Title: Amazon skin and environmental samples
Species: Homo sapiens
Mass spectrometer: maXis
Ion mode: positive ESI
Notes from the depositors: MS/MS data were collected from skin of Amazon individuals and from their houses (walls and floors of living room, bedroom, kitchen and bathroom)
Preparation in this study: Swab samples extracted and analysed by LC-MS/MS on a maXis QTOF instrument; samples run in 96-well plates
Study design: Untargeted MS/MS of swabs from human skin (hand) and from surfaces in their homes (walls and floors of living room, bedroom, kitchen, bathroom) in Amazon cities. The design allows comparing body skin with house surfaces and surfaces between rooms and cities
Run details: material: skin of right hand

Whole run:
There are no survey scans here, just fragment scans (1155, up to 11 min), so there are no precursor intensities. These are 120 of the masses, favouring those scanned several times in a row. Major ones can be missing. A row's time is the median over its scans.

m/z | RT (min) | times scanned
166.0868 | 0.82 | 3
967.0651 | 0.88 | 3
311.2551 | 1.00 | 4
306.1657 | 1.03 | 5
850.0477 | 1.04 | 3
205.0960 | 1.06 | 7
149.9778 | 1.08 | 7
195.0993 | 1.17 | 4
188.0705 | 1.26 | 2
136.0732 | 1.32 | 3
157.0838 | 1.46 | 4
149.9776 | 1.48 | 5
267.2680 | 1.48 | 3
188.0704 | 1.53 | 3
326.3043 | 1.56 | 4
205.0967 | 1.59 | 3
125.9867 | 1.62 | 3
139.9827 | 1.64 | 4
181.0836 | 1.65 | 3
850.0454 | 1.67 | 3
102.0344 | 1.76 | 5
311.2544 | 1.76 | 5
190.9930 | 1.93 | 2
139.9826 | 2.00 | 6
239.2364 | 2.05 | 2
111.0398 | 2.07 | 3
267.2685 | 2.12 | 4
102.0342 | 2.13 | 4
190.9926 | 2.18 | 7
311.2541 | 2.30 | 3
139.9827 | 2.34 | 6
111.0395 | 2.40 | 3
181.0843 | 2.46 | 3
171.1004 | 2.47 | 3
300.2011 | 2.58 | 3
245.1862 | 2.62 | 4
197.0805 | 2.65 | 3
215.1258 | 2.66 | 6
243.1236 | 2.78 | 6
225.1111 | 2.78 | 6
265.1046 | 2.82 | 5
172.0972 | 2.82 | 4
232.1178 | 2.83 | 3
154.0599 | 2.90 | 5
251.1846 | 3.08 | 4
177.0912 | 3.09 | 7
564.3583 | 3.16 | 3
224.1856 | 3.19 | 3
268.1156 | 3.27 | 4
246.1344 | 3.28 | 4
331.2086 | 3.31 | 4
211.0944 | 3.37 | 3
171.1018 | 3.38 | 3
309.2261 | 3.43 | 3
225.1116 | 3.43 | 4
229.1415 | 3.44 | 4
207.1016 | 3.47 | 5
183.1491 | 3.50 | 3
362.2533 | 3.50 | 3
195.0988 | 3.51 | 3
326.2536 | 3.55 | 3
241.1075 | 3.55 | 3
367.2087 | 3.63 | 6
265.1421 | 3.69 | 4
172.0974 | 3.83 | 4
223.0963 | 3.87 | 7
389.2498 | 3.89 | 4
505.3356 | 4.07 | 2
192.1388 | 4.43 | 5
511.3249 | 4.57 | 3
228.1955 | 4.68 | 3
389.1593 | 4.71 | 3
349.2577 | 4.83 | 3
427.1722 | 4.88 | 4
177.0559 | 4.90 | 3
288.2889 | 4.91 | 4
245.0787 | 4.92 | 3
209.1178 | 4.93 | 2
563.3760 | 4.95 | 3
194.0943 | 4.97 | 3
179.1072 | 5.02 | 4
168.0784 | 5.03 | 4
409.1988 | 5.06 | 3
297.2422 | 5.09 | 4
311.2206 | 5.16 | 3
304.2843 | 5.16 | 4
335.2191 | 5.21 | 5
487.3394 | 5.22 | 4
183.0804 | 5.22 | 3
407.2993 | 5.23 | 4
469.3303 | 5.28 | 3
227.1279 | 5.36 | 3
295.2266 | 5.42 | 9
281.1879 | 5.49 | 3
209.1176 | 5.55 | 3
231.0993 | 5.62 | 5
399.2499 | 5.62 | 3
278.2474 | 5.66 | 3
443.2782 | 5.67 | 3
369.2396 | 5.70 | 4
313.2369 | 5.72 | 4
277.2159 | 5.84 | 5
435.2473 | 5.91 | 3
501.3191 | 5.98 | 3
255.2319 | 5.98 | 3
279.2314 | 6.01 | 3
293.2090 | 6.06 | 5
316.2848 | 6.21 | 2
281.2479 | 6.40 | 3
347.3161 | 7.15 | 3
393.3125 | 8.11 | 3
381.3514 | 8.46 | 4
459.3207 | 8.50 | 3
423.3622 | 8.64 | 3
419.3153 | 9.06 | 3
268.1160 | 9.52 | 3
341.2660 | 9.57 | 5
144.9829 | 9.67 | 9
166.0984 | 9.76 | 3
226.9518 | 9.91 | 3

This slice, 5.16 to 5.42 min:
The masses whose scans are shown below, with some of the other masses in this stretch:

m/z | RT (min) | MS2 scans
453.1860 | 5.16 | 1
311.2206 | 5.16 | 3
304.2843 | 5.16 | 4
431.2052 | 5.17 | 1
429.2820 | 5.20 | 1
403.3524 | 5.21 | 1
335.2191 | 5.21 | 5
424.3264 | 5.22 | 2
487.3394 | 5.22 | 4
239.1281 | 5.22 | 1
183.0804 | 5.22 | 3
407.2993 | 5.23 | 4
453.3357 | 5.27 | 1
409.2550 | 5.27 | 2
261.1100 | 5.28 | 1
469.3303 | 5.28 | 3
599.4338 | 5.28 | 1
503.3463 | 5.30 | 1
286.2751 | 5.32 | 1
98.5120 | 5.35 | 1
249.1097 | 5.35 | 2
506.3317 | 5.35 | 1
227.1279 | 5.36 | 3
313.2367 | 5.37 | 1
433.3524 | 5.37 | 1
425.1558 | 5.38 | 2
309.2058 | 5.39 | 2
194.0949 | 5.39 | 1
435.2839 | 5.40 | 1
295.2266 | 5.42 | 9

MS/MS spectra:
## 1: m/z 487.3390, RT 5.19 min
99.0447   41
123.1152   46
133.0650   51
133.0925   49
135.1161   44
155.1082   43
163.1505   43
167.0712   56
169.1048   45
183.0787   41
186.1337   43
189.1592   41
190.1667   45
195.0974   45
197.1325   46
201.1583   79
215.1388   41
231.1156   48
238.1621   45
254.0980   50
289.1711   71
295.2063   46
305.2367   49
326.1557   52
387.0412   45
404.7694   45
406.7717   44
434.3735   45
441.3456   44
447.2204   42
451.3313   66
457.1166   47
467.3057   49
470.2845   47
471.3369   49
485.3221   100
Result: Best ion formula, uncertain: C30H47O5+. A better scan would help confirm this. Much of the strong signal is not assigned to this ion.

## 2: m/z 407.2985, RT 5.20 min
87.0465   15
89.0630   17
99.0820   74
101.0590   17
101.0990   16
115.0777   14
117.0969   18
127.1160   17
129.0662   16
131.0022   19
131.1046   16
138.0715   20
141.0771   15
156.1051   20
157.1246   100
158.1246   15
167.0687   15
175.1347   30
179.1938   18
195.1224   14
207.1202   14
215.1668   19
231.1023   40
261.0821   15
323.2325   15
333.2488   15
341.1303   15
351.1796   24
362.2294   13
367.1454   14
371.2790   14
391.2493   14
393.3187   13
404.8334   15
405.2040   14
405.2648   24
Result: Best ion formula, uncertain: C21H43O7+. A better scan would help confirm this. Much of the strong signal is not assigned to this ion.

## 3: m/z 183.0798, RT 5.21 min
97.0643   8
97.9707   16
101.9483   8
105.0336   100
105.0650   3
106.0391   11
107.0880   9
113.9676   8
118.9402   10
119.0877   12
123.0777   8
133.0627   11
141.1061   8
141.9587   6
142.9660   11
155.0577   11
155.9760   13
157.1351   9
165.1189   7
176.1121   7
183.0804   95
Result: [M+H]+ of C13H10O; a weak lead is Benzophenone, O=C(c1ccccc1)c1ccccc1 or something close to it. A better scan would help confirm this. Estimated probability 0.57.
Peak assignments: 105.0336 C7H5O+ (loss of C6H6) | 183.0804 C13H11O+ precursor
Ranked candidates for C13H10O [M+H]+: Benzophenone, O=C(c1ccccc1)c1ccccc1 (0.36) | 1-phenylhepta-3,5-diyn-1-one, CC#CC#CCC(=O)c1ccccc1 (0.03) | not listed (0.61)

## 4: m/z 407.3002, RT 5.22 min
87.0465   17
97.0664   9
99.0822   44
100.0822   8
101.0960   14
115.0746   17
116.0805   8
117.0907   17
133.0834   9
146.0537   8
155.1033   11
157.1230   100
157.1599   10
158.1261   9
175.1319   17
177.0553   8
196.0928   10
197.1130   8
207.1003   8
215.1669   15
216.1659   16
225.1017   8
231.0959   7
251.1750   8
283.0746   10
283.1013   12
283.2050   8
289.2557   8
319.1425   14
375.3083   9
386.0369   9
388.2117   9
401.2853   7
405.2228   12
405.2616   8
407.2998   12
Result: Best ion formula, uncertain: C21H43O7+. Estimated probability 0.79. Class: Organooxygen compounds.
Peak assignments: 101.0960 C6H13O+ | 115.0746 C6H11O2+ | 117.0907 C6H13O2+ | 157.1230 C9H17O2+ | 175.1319 C9H19O3+ | 207.1003 C12H15O3+ | 407.2998 C21H43O7+ precursor

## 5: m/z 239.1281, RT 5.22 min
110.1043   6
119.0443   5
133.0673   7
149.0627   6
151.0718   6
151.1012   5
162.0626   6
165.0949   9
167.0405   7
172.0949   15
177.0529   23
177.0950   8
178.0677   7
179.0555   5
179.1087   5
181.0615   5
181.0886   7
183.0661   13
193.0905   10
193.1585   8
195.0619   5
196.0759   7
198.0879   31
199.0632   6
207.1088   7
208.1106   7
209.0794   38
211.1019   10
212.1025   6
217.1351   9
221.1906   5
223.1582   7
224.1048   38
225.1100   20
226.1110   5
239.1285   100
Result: Best ion formula, uncertain: C13H19O4+.

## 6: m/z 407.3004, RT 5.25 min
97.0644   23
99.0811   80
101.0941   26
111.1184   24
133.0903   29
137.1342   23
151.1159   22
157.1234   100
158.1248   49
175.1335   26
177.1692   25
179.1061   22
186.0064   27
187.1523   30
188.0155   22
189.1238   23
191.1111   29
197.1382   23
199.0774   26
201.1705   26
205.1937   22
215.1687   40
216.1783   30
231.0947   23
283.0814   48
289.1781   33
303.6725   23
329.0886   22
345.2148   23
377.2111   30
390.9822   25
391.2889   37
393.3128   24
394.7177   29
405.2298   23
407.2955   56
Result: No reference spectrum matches. No formula scored well. By mass alone: 157.1234 C9H17O2+, 99.0811 C6H11O+.

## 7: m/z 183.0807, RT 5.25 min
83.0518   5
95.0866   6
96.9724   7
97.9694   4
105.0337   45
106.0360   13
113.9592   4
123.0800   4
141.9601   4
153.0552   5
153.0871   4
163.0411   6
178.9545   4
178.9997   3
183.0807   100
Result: [M+H]+ of C13H10O; a weak lead is Benzophenone, O=C(c1ccccc1)c1ccccc1 or something close to it. Estimated probability 0.61. Class: Benzene and substituted derivatives.
Peak assignments: 105.0337 C7H5O+ (loss of C6H6) | 183.0807 C13H11O+ precursor
Ranked candidates for C13H10O [M+H]+: Benzophenone, O=C(c1ccccc1)c1ccccc1 (0.44) | 1-phenylhepta-3,5-diyn-1-one, CC#CC#CCC(=O)c1ccccc1 (0.03) | not listed (0.53)

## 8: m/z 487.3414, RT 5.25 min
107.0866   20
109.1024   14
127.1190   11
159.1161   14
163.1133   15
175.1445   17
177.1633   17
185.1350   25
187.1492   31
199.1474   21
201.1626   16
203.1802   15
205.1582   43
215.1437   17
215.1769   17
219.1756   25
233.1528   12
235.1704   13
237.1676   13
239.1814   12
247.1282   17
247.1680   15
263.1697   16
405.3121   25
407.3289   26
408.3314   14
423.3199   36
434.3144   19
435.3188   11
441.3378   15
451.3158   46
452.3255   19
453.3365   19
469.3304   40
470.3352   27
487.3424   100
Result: Ion C30H47O5+, likely [M+H]+ of C30H46O5; structure open.

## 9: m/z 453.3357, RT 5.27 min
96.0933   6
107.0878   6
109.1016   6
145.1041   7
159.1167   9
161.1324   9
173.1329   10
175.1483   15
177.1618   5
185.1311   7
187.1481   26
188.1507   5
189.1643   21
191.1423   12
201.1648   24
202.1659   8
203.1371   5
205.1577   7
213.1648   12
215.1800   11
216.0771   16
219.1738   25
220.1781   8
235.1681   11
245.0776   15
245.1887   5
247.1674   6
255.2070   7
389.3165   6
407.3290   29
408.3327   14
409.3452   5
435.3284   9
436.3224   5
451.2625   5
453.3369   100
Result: Ion formula C30H45O3+; adduct and structure open. Estimated probability 0.98.
Peak assignments: 109.1016 C8H13+ | 159.1167 C12H15+ | 161.1324 C12H17+ | 173.1329 C13H17+ | 175.1483 C13H19+ | 187.1481 C14H19+ | 189.1643 C14H21+ | 191.1423 C13H19O+ | 201.1648 C15H21+ | 205.1577 C14H21O+ | 213.1648 C16H21+ | 215.1800 C16H23+ | 216.0771 C13H12O3+• | 219.1738 C15H23O+ | 235.1681 C15H23O2+ | 245.1887 C17H25O+ | 407.3290 C29H43O+ (loss of CH2O2) | 409.3452 C29H45O+ (loss of CO2) | 435.3284 C30H43O2+ (loss of H2O) | 453.3369 C30H45O3+ precursor

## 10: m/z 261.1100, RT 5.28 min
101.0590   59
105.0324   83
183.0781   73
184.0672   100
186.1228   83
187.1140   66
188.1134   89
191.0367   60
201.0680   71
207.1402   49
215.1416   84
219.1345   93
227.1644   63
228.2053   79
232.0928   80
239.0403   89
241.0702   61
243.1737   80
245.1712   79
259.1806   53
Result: Best ion formula, uncertain: C13H18NaO4+. This ion alone may not settle the call. Much of the strong signal is not assigned to this ion.

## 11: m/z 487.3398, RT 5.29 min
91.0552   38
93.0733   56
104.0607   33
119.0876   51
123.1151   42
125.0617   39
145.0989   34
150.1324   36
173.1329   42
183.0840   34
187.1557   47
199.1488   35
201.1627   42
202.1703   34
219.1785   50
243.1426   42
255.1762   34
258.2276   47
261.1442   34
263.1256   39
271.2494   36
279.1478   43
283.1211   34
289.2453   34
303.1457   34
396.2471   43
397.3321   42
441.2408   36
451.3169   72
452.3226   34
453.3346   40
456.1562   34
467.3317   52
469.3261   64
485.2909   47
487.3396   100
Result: Ion formula C30H47O5+; adduct and structure open. A better scan would help confirm this. Much of the strong signal is not assigned to this ion.

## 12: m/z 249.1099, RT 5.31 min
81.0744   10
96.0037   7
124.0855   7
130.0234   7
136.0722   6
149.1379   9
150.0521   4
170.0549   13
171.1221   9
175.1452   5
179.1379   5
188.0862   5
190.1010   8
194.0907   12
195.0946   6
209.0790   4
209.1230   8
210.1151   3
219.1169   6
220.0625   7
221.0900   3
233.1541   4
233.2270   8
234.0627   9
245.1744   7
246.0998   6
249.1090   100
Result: Best ion formula, uncertain: C12H18NaO4+.

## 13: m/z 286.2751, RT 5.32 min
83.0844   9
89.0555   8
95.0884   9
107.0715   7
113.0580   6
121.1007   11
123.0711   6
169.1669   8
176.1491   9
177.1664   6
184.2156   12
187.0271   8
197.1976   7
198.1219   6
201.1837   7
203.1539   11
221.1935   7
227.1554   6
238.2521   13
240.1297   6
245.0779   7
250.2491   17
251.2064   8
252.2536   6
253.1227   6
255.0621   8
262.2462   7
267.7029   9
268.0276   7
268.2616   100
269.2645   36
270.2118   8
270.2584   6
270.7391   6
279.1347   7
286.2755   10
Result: Ion C17H36NO2+, likely [M+H]+ of C17H35NO2; structure open.

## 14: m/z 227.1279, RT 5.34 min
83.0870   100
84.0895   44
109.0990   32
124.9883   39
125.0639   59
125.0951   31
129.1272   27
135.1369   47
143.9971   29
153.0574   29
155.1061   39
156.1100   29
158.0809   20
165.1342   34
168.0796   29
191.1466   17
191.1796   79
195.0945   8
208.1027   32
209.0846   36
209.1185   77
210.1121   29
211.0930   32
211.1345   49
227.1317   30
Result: Best ion formula, uncertain: C12H19O4+.

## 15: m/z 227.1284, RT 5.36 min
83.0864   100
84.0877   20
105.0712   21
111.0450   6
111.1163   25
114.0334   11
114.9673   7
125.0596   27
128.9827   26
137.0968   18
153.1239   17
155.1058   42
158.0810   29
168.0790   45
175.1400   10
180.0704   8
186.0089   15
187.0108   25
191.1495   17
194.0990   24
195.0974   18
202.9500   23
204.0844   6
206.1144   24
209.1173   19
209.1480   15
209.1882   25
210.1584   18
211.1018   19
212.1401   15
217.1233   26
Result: Ion C12H19O4+, likely [M+H]+ of C12H18O4; structure open.

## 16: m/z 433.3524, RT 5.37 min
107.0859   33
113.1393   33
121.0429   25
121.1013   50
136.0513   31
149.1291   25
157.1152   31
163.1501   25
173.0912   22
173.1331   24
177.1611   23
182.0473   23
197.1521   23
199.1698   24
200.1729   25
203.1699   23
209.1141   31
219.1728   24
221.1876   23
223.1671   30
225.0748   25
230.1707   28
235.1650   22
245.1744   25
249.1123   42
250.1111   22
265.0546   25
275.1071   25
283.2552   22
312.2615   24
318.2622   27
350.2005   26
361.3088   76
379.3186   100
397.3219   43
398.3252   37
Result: Best ion formula, uncertain: C24H49O6+. Much of the strong signal is not assigned to this ion.

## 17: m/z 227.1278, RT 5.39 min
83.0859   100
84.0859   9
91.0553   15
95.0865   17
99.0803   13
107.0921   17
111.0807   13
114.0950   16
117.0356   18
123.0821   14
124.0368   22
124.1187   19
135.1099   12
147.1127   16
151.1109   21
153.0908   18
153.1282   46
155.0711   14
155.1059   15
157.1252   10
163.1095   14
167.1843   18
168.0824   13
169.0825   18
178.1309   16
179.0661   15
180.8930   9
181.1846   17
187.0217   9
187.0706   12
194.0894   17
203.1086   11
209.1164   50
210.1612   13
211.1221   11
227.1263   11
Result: Ion formula C12H19O4+; adduct and structure open. Estimated probability 0.96.
Peak assignments: 83.0859 C6H11+ | 91.0553 C7H7+ | 95.0865 C7H11+ | 99.0803 C6H11O+ | 111.0807 C7H11O+ | 151.1109 C10H15O+ (loss of C2H4O3) | 153.0908 C9H13O2+ (loss of C3H6O2) | 153.1282 C10H17O+ (loss of C2H2O3) | 155.0711 C8H11O3+ (loss of C4H8O) | 155.1059 C9H15O2+ (loss of C3H4O2) | 209.1164 C12H17O3+ (loss of H2O) | 227.1263 C12H19O4+ precursor

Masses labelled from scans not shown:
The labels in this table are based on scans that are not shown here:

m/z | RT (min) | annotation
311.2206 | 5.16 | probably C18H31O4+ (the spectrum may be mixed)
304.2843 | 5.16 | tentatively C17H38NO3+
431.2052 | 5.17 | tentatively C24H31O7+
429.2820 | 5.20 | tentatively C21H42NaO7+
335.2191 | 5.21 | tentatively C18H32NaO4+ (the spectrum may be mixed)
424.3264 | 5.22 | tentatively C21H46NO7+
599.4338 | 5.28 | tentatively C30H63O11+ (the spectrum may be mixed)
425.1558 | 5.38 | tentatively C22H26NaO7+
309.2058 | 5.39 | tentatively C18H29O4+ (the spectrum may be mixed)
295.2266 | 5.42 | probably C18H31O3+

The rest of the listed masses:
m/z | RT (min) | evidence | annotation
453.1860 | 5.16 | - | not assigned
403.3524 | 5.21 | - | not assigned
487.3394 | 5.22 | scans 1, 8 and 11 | probably C30H46O5 [M+H]+
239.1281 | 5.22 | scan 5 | tentatively C13H19O4+
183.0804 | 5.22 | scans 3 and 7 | tentatively Benzophenone or an isomer, C13H10O [M+H]+, usually a lab contaminant
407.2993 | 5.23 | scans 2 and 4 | tentatively C21H43O7+ (the spectrum may be mixed)
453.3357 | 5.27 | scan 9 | C30H45O3+
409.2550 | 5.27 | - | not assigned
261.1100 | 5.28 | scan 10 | tentatively C13H18NaO4+ (the spectrum may be mixed)
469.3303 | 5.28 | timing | probably [M+H-H2O]+ of the molecule that gives 487.3394 (C30H46O5)
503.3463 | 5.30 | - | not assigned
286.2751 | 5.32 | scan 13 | probably C17H35NO2 [M+H]+
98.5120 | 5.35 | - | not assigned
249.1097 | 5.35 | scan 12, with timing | probably [M+Na]+ of the molecule that gives 227.1279 (C12H18O4)
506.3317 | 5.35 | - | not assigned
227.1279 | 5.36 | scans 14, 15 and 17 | probably C12H18O4 [M+H]+
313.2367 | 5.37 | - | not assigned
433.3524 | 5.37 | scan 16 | tentatively C24H49O6+ (the spectrum may be mixed)
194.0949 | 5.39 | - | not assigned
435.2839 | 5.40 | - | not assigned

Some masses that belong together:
- At 5.22 min, 2 masses probably come from one molecule, C30H46O5: 487.3394 [M+H]+ and 469.3303 [M+H-H2O]+.
- At 5.36 min, 2 masses probably come from one molecule, C12H18O4: 227.1279 [M+H]+ and 249.1097 [M+Na]+.